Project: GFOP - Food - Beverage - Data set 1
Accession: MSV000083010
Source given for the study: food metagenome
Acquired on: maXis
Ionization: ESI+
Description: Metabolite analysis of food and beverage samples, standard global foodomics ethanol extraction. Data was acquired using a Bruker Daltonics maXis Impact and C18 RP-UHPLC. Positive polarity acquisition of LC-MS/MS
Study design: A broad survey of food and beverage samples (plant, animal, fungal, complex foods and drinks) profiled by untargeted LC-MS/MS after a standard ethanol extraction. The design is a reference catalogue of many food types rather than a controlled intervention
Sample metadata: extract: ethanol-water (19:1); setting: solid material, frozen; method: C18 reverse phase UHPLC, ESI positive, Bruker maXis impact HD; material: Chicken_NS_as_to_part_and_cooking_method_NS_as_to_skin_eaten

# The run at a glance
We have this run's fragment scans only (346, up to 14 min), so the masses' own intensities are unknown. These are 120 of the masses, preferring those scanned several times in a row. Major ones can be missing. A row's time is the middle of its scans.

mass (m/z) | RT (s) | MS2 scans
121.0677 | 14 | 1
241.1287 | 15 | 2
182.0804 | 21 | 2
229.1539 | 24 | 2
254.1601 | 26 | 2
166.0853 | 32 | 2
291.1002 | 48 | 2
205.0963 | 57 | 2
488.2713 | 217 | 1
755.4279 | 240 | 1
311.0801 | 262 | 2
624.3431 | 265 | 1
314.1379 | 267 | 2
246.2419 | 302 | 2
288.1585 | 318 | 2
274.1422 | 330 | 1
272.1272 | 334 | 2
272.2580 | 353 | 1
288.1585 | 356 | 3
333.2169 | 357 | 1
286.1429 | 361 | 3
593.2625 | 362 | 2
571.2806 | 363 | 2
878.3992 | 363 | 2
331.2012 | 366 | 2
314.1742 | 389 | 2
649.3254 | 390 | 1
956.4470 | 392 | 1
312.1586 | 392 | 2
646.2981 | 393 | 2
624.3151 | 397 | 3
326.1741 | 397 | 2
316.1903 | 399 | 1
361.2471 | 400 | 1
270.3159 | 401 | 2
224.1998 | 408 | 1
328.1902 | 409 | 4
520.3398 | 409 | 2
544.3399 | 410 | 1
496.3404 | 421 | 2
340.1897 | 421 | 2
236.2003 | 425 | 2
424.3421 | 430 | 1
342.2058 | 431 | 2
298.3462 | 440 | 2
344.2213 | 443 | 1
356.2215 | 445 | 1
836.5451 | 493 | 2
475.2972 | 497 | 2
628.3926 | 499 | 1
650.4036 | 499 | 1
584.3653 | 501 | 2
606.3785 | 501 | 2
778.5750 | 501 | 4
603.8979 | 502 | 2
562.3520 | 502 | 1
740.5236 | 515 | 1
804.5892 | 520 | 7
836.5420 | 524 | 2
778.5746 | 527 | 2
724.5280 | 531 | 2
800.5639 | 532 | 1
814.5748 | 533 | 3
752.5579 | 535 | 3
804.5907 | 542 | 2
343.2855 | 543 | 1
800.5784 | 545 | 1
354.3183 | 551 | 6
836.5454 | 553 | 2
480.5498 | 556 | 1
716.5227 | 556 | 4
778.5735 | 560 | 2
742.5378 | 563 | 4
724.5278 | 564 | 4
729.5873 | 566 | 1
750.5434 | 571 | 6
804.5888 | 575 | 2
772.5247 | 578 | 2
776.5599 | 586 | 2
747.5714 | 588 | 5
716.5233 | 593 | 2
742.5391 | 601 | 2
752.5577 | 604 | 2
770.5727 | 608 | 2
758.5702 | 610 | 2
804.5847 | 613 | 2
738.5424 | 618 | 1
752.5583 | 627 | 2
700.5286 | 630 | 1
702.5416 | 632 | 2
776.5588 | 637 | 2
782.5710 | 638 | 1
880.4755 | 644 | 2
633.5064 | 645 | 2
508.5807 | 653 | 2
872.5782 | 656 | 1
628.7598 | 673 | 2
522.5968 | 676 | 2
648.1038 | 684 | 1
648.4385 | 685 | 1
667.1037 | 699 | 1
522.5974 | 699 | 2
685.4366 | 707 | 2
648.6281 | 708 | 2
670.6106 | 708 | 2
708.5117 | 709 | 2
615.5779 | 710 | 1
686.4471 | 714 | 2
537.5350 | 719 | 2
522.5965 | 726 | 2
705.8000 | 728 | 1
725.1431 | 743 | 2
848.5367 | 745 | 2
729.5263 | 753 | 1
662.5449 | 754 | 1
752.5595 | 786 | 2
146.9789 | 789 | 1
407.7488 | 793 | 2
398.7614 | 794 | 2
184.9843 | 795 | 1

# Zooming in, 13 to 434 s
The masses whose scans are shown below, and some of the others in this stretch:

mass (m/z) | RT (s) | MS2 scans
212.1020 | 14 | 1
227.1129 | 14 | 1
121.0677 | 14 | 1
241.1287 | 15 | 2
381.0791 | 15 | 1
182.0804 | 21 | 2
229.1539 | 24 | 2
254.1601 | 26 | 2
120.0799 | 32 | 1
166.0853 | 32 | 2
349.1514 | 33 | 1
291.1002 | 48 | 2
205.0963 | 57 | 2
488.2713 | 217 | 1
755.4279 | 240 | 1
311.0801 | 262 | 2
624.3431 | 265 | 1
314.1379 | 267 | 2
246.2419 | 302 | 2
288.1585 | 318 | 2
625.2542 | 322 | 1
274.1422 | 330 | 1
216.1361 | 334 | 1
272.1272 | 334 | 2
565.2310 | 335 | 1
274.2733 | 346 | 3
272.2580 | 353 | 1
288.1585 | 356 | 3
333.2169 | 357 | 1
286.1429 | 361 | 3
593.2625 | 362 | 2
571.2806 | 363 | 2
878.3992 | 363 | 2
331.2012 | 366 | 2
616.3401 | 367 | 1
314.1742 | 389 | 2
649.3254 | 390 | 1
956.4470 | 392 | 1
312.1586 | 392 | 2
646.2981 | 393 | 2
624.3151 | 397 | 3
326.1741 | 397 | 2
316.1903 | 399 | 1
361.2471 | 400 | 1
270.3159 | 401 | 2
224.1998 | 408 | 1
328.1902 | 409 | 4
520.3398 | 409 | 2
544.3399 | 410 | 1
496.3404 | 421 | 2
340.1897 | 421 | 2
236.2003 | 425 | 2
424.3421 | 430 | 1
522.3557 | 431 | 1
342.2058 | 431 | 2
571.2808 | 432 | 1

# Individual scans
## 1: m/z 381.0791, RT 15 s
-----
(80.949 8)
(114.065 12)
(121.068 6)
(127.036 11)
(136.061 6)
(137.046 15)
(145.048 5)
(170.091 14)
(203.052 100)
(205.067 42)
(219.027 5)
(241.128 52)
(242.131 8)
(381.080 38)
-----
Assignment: Ion formula C15H18NaO10+; adduct and structure open. This scan alone may not settle the call.

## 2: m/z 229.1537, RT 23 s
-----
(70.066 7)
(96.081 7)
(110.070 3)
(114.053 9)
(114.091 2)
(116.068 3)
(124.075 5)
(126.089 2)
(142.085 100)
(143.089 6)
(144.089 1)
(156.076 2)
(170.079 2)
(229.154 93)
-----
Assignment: Tentatively Tmap, CC(C(=O)N1CCCC1C(=O)[O-])[N+](C)(C)C (C11H21N2O3, [M]+).
Peaks:
70.066 C4H8N+
96.081 C6H10N+
114.053 C5H8NO2+
124.075 C7H10NO+
142.085 C7H12NO2+ loss of C4H9NO
229.154 C11H21N2O3+ precursor
Possible structures (probability):
Tmap, CC(C(=O)N1CCCC1C(=O)[O-])[N+](C)(C)C as [M]+, p=69%
C[N+](C)(C)CCC(=O)N1CCCC1C(=O)O as [M]+ (in silico), p=3%
something else, p=28%

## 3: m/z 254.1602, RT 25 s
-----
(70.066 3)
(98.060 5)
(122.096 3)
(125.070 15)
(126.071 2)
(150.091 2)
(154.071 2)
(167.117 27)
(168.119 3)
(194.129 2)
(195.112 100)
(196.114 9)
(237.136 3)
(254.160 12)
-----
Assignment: [M+H]+ of C11H19N5O2; a weak lead is Verpacamide A, NC(N)=NCCCC1NC(=O)C2CCCN2C1=O or something close to it. Likely class: Carboxylic acids and derivatives.
Peaks:
98.060 C5H8NO+
125.070 C6H9N2O+
167.117 C9H15N2O+ loss of C2H5N3O
195.112 C10H15N2O2+ loss of CH5N3
254.160 C11H20N5O2+ precursor

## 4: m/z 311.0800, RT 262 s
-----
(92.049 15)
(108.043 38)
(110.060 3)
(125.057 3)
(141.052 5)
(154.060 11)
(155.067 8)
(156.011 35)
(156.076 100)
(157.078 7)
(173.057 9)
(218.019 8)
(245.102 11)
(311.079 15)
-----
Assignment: Likely Sulfadimethoxine, COc1cc(NS(=O)(=O)c2ccc(N)cc2)nc(OC)n1 (C12H14N4O4S, [M+H]+). Likely class: Benzene and substituted derivatives.
Peaks:
92.049 C6H6N+
108.043 C6H6NO+
154.060 C6H8N3O2+
156.011 C6H6NO2S+
156.076 C6H10N3O2+
245.102 C12H13N4O2+ loss of H2O2S
311.079 C12H15N4O4S+ precursor
Possible structures for C12H14N4O4S [M+H]+ (probability):
Sulfadimethoxine, COc1cc(NS(=O)(=O)c2ccc(N)cc2)nc(OC)n1, p=79%
sulphamoprine, COc1cc(OC)nc(NS(=O)(=O)c2ccc(N)cc2)n1, p=9%
Sulfadoxine, COc1ncnc(NS(=O)(=O)c2ccc(N)cc2)c1OC, p=5%
something else, p=7%

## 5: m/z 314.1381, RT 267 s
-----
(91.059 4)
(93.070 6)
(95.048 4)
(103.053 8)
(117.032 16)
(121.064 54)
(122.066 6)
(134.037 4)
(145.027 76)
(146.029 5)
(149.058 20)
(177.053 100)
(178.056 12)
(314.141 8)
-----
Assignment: Putatively feruloyltyramine (C18H19NO4, [M+H]+): COc1cc(C=CC(=O)NCCc2ccc(O)cc2)ccc1O. Compound class: Phenols.
Peaks:
93.070 C7H9+
95.048 C6H7O+
103.053 C8H7+
117.032 C8H5O+
121.064 C8H9O+
145.027 C9H5O2+
149.058 C9H9O2+
177.053 C10H9O3+ feruloyl acylium

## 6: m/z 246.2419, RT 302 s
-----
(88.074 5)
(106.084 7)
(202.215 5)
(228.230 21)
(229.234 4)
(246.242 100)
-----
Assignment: Ion formula C14H32NO2+; adduct and structure open.
Peaks:
202.215 C12H28NO+ loss of C2H4O
228.230 C14H30NO+ loss of H2O
246.242 C14H32NO2+ precursor

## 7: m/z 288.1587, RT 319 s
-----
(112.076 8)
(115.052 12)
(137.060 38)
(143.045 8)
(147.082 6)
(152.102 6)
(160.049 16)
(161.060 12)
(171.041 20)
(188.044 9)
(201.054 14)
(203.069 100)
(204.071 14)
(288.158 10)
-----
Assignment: Ion formula C17H22NO3+; adduct and structure open. Likely class: Phenols.
Peaks:
112.076 C6H10NO+
115.052 C9H7+
137.060 C8H9O2+
161.060 C10H9O2+
201.054 C12H9O3+ loss of C5H13N
203.069 C12H11O3+ loss of C5H11N
288.158 C17H22NO3+ precursor

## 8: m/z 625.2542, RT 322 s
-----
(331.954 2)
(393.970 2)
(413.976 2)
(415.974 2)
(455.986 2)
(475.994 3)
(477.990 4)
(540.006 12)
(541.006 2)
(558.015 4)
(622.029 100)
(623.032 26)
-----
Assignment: Tentative composition C36H37N2O8+. Much of the strong signal is not assigned to this ion.

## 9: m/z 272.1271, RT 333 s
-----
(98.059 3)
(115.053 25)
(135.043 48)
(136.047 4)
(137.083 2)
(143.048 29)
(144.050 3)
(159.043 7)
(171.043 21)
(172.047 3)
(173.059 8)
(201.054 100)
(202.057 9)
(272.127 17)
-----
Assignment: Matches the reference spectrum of Piperyline. Formula C16H17NO3, ion [M+H]+, structure O=C(C=CC=Cc1ccc2c(c1)OCO2)N1CCCC1. Belongs to Organoheterocyclic compounds / Benzodioxoles.
Peaks:
98.059 C5H8NO+
115.053 C9H7+
135.043 C8H7O2+
143.048 C10H7O+
159.043 C10H7O2+
171.043 C11H7O2+
173.059 C11H9O2+ loss of C5H9NO
201.054 C12H9O3+ loss of C4H9N
272.127 C16H18NO3+ precursor

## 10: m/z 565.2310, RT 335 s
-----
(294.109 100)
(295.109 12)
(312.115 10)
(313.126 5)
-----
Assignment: Appears at about the same time as scan 9, and the two masses fit one molecule, C16H17NO3, as [M+H]+ there and [2M+Na]+ here. That would make the ion C32H34N2NaO6+.

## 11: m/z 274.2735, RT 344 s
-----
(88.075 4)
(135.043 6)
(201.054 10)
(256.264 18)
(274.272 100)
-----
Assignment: Ion formula C16H36NO2+; adduct and structure open.
Peaks:
88.075 C4H10NO+
256.264 C16H34NO+ loss of H2O
274.272 C16H36NO2+ precursor
Possible structures (probability):
Palmitic acid, CCCCCCCCCCCCCCCC(=O)O as [M+NH4]+, p=10%
Lauryldiethanolamine, CCCCCCCCCCCCN(CCO)CCO as [M+H]+, p=6%
something else, p=84%

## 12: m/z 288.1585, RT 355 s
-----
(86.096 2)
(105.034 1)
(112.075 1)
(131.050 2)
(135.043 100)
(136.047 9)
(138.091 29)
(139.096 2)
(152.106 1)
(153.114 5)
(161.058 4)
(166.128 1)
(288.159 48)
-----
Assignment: Neutral formula C17H21NO3 ([M+H]+); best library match Piperanine, SMILES O=C(C=CCCc1ccc2c(c1)OCO2)N1CCCCC1. Stereochemistry is not determined. (Benzodioxoles).
Peaks:
105.034 C7H5O+
131.050 C9H7O+
135.043 C8H7O2+ methylenedioxybenzyl or methoxybenzoyl
138.091 C8H12NO+
152.106 C9H14NO+
161.058 C10H9O2+
288.159 C17H22NO3+ precursor

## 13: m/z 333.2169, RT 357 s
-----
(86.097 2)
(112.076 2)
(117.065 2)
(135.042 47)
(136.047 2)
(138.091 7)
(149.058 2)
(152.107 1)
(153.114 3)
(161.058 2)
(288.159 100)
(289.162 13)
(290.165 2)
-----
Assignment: Tentative composition C19H29N2O3+.
Peaks:
135.042 C8H7O2+
138.091 C8H12NO+
288.159 C17H22NO3+ loss of C2H7N

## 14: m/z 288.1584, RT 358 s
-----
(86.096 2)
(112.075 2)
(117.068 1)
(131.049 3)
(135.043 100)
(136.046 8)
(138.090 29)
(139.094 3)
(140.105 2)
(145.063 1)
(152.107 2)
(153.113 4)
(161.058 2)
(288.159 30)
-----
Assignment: C17H21NO3, seen as [M+H]+. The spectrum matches Piperanine, O=C(C=CCCc1ccc2c(c1)OCO2)N1CCCCC1 (MSI level 2). No standard was run, so an isomer is possible. Compound class: Organoheterocyclic compounds / Benzodioxoles.
Peaks:
117.068 C9H9+
131.049 C9H7O+
135.043 C8H7O2+ methylenedioxybenzyl or methoxybenzoyl
138.090 C8H12NO+
140.105 C8H14NO+
152.107 C9H14NO+
161.058 C10H9O2+
288.159 C17H22NO3+ precursor

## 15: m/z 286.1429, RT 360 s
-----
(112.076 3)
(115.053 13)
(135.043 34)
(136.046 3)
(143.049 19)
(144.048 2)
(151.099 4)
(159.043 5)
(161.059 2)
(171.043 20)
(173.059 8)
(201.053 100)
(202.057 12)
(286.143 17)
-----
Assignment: Neutral formula C17H19NO3 ([M+H]+); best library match Piperine, SMILES O=C(C=CC=Cc1ccc2c(c1)OCO2)N1CCCCC1. Class: Alkaloids and derivatives.
Peaks:
112.076 C6H10NO+
115.053 C9H7+
135.043 C8H7O2+
143.049 C10H7O+
159.043 C10H7O2+
171.043 C11H7O2+
173.059 C11H9O2+
201.053 C12H9O3+ loss of C5H11N
286.143 C17H20NO3+ precursor

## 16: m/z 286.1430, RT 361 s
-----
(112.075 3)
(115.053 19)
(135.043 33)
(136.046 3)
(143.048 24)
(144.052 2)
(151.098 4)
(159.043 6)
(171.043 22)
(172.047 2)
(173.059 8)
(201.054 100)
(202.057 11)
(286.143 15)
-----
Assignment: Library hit: Piperine; C17H19NO3; [M+H]+; O=C(C=CC=Cc1ccc2c(c1)OCO2)N1CCCCC1. Class: Alkaloids and derivatives.
Peaks:
112.075 C6H10NO+
115.053 C9H7+
135.043 C8H7O2+
143.048 C10H7O+
159.043 C10H7O2+
171.043 C11H7O2+
173.059 C11H9O2+
201.054 C12H9O3+ loss of C5H11N
286.143 C17H20NO3+ precursor

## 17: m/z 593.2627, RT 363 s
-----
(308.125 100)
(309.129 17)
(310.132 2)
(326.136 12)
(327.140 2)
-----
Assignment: Comes out with scan 15, and the two masses fit one molecule, C17H19NO3, as [M+H]+ there and [2M+Na]+ here. That would make the ion C34H38N2NaO6+.

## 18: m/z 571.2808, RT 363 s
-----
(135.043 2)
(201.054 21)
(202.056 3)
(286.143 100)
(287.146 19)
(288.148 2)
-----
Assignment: Elutes with scan 15, and the two masses fit one molecule, C17H19NO3, as [M+H]+ there and [2M+H]+ here. So this ion is probably C34H39N2O6+.
Peaks:
201.054 C12H9O3+
286.143 C17H20NO3+

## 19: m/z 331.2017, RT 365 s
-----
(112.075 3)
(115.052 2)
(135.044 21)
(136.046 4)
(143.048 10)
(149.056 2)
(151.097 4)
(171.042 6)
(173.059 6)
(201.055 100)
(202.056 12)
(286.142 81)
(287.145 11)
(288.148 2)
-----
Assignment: Likely formula C19H26N2O3 ([M+H]+, ion C19H27N2O3+). Likely class: Benzodioxoles.
Peaks:
135.044 C8H7O2+
143.048 C10H7O+
171.042 C11H7O2+
173.059 C11H9O2+
201.055 C12H9O3+
286.142 C17H20NO3+ loss of C2H7N

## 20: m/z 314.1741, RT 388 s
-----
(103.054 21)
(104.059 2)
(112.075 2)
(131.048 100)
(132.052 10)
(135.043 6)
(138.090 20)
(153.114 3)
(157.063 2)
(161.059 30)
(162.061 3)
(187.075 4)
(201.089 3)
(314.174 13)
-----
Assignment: Ion formula C19H24NO3+; adduct and structure open. Likely class: Benzodioxoles.
Peaks:
103.054 C8H7+
131.048 C9H7O+
135.043 C8H7O2+
138.090 C8H12NO+
161.059 C10H9O2+
314.174 C19H24NO3+ precursor

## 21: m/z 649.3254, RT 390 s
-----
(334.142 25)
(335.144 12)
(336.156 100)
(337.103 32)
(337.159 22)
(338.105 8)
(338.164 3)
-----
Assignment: Tentative composition C38H46N2NaO6+.

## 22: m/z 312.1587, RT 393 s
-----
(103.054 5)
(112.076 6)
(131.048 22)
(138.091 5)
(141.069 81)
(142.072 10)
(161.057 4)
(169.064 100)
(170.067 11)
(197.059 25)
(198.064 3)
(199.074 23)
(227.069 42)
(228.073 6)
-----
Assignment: Ion formula C19H22NO3+; adduct and structure open. Likely class: Benzodioxoles.
Peaks:
103.054 C8H7+
112.076 C6H10NO+
131.048 C9H7O+
138.091 C8H12NO+
141.069 C11H9+
161.057 C10H9O2+
169.064 C12H9O+
197.059 C13H9O2+
199.074 C13H11O2+
227.069 C14H11O3+ loss of C5H11N

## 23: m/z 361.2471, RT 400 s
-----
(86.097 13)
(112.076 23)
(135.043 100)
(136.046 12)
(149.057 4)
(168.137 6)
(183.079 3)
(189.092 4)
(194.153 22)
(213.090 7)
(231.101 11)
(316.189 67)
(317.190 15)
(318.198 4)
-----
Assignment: Likely formula C21H32N2O3 ([M+H]+, ion C21H33N2O3+). Likely class: Benzodioxoles.
Peaks:
86.097 C5H12N+
112.076 C6H10NO+
135.043 C8H7O2+
168.137 C10H18NO+
194.153 C12H20NO+
231.101 C14H15O3+
316.189 C19H26NO3+ loss of C2H7N

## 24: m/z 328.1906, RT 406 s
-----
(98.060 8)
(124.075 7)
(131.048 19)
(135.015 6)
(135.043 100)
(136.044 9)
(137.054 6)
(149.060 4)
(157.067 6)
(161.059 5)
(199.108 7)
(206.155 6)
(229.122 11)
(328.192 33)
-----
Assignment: Ion formula C20H26NO3+; adduct and structure open. Likely class: Benzodioxoles.
Peaks:
98.060 C5H8NO+
124.075 C7H10NO+
131.048 C9H7O+
135.043 C8H7O2+
149.060 C9H9O2+
161.059 C10H9O2+
229.122 C15H17O2+ loss of C5H9NO
328.192 C20H26NO3+ precursor

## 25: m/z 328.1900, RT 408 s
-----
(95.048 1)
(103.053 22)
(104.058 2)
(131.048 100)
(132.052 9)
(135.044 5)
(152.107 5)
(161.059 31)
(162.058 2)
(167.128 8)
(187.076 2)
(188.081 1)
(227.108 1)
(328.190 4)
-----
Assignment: Ion formula C20H26NO3+; adduct and structure open. Likely class: Benzodioxoles.
Peaks:
103.053 C8H7+
131.048 C9H7O+
135.044 C8H7O2+
152.107 C9H14NO+
161.059 C10H9O2+
328.190 C20H26NO3+ precursor

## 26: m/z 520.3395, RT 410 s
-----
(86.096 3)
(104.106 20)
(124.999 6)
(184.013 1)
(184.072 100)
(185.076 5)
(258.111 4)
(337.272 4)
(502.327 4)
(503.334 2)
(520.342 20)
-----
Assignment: Fragments are those of a lysophosphatidylcholine. Mass fits LPC 18:2, C26H50NO7P, as [M+H]+. Double-bond position and branching are not determined.
Peaks:
104.106 C5H14NO+
124.999 C2H6O4P+
502.327 C26H49NO6P+ loss of H2O
520.342 C26H51NO7P+ precursor

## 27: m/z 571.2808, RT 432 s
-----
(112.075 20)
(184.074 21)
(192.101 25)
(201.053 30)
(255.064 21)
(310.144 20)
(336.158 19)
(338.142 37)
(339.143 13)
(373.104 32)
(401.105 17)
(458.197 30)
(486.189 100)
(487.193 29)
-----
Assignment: Tentative composition C34H39N2O6+. This scan alone may not settle the call.
Peaks:
112.075 C6H10NO+
192.101 C11H14NO2+
201.053 C12H9O3+
255.064 C15H11O4+
310.144 C19H20NO3+
336.158 C21H22NO3+
373.104 C23H17O5+
486.189 C29H28NO6+ loss of C5H11N

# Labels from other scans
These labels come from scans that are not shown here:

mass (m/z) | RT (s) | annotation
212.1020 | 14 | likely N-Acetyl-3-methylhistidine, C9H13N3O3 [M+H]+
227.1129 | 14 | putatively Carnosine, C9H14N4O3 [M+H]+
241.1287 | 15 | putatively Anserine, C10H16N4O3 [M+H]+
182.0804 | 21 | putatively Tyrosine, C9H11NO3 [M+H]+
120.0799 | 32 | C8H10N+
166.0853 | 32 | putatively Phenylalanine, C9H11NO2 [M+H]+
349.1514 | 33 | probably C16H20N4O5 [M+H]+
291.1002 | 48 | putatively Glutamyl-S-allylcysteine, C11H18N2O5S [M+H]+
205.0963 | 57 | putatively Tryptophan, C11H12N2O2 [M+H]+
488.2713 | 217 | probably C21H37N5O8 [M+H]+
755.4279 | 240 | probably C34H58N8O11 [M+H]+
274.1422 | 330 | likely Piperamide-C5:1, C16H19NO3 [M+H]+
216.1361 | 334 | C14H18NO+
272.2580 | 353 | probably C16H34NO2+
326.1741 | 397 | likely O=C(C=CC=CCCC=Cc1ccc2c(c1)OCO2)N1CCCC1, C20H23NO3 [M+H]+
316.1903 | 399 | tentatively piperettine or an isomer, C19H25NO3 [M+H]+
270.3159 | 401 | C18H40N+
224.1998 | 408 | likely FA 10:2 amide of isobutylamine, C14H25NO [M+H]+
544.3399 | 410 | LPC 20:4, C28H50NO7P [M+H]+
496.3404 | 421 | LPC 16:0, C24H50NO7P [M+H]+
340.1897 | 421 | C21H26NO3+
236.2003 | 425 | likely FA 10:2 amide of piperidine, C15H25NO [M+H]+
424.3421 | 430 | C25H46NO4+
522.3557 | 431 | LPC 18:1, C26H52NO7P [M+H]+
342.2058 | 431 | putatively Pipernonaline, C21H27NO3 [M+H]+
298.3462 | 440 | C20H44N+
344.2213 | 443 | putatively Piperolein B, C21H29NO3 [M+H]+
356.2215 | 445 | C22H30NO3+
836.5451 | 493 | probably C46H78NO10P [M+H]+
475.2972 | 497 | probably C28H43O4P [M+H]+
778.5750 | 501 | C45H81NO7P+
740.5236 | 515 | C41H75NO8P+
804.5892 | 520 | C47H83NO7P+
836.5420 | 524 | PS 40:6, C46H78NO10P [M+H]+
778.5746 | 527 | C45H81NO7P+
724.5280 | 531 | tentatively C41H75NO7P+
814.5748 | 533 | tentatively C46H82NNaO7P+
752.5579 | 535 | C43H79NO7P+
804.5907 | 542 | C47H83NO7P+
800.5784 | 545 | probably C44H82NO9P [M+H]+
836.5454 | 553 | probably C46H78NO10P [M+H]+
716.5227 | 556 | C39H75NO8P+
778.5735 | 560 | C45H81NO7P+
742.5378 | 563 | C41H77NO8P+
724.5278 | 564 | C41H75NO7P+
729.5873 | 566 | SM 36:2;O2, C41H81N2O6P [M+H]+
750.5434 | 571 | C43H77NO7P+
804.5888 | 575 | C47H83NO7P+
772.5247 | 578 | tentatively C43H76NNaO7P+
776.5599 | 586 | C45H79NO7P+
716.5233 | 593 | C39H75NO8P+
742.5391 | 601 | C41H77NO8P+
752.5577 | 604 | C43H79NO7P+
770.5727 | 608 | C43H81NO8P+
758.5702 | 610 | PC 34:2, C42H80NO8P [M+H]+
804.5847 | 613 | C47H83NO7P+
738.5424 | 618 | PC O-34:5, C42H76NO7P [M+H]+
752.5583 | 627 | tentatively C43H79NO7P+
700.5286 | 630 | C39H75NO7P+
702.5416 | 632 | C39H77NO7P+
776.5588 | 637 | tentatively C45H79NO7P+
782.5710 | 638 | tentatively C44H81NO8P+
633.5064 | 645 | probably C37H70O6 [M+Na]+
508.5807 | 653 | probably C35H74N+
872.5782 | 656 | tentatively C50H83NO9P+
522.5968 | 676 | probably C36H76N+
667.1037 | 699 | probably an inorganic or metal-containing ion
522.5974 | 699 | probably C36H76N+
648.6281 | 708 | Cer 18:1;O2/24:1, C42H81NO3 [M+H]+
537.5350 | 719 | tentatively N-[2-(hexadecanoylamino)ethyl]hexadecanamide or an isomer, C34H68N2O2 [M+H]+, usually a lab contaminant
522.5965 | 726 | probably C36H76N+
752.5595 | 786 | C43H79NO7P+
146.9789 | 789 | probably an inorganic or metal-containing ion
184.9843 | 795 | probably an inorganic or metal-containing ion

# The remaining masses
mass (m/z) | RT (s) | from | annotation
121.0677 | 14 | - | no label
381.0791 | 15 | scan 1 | probably C15H18NaO10+
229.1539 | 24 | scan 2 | tentatively Tmap, C11H21N2O3 [M]+
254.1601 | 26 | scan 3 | tentatively Verpacamide A or an isomer, C11H19N5O2 [M+H]+
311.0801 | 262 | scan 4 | likely Sulfadimethoxine, C12H14N4O4S [M+H]+, often an added standard
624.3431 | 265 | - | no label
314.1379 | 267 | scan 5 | putatively feruloyltyramine, C18H19NO4 [M+H]+
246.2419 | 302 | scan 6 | C14H32NO2+
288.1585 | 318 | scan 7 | C17H22NO3+
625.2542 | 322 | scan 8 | tentatively C36H37N2O8+ (the spectrum may be mixed)
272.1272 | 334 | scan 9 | putatively Piperyline, C16H17NO3 [M+H]+
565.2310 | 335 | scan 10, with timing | probably [2M+Na]+ of the molecule that gives 272.1272 (putatively Piperyline)
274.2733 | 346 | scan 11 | C16H36NO2+
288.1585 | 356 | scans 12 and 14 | putatively Piperanine, C17H21NO3 [M+H]+
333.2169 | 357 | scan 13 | tentatively C19H29N2O3+
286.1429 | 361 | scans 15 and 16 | putatively Piperine, C17H19NO3 [M+H]+
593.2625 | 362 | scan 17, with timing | probably [2M+Na]+ of the molecule that gives 286.1429 (putatively Piperine)
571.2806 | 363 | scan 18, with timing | probably [2M+H]+ of the molecule that gives 286.1429 (putatively Piperine)
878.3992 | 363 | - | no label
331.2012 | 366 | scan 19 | probably C19H26N2O3 [M+H]+
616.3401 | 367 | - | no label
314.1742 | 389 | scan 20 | C19H24NO3+
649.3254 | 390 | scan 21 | tentatively C38H46N2NaO6+
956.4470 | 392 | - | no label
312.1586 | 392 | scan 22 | C19H22NO3+
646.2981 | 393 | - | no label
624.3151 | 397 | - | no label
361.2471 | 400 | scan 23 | probably C21H32N2O3 [M+H]+
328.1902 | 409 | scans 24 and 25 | C20H26NO3+
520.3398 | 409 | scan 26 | LPC 18:2, C26H50NO7P [M+H]+
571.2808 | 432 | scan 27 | tentatively C34H39N2O6+
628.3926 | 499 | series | probably an ethoxylated polymer, one of a series 44.026 Da apart in neutral mass
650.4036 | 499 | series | probably an ethoxylated polymer, one of a series 44.026 Da apart in neutral mass
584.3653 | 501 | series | probably an ethoxylated polymer, one of a series 44.026 Da apart in neutral mass
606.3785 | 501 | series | probably an ethoxylated polymer, one of a series 44.026 Da apart in neutral mass
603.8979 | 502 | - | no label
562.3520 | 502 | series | probably an ethoxylated polymer, one of a series 44.026 Da apart in neutral mass
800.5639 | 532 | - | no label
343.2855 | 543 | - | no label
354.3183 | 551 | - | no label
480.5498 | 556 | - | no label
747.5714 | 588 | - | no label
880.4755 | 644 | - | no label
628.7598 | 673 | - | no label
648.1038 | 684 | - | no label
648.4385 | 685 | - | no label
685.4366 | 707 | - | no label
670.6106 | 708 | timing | probably [M+Na]+ of the molecule that gives 648.6281 (Cer 18:1;O2/24:1)
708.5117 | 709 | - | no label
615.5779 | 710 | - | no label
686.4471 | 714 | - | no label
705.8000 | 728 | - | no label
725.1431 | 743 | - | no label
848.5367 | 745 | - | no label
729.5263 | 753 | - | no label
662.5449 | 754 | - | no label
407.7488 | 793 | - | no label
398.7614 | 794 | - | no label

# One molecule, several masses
- At 334 s, 2 masses probably come from one molecule, putatively Piperyline (C16H17NO3): 272.1272 [M+H]+ and 565.2310 [2M+Na]+.
- At 361 s, 3 masses probably come from one molecule, putatively Piperine (C17H19NO3): 286.1429 [M+H]+, 571.2806 [2M+H]+ and 593.2625 [2M+Na]+.
- At 708 s, 2 masses probably come from one molecule, Cer 18:1;O2/24:1 (C42H81NO3): 648.6281 [M+H]+ and 670.6106 [M+Na]+.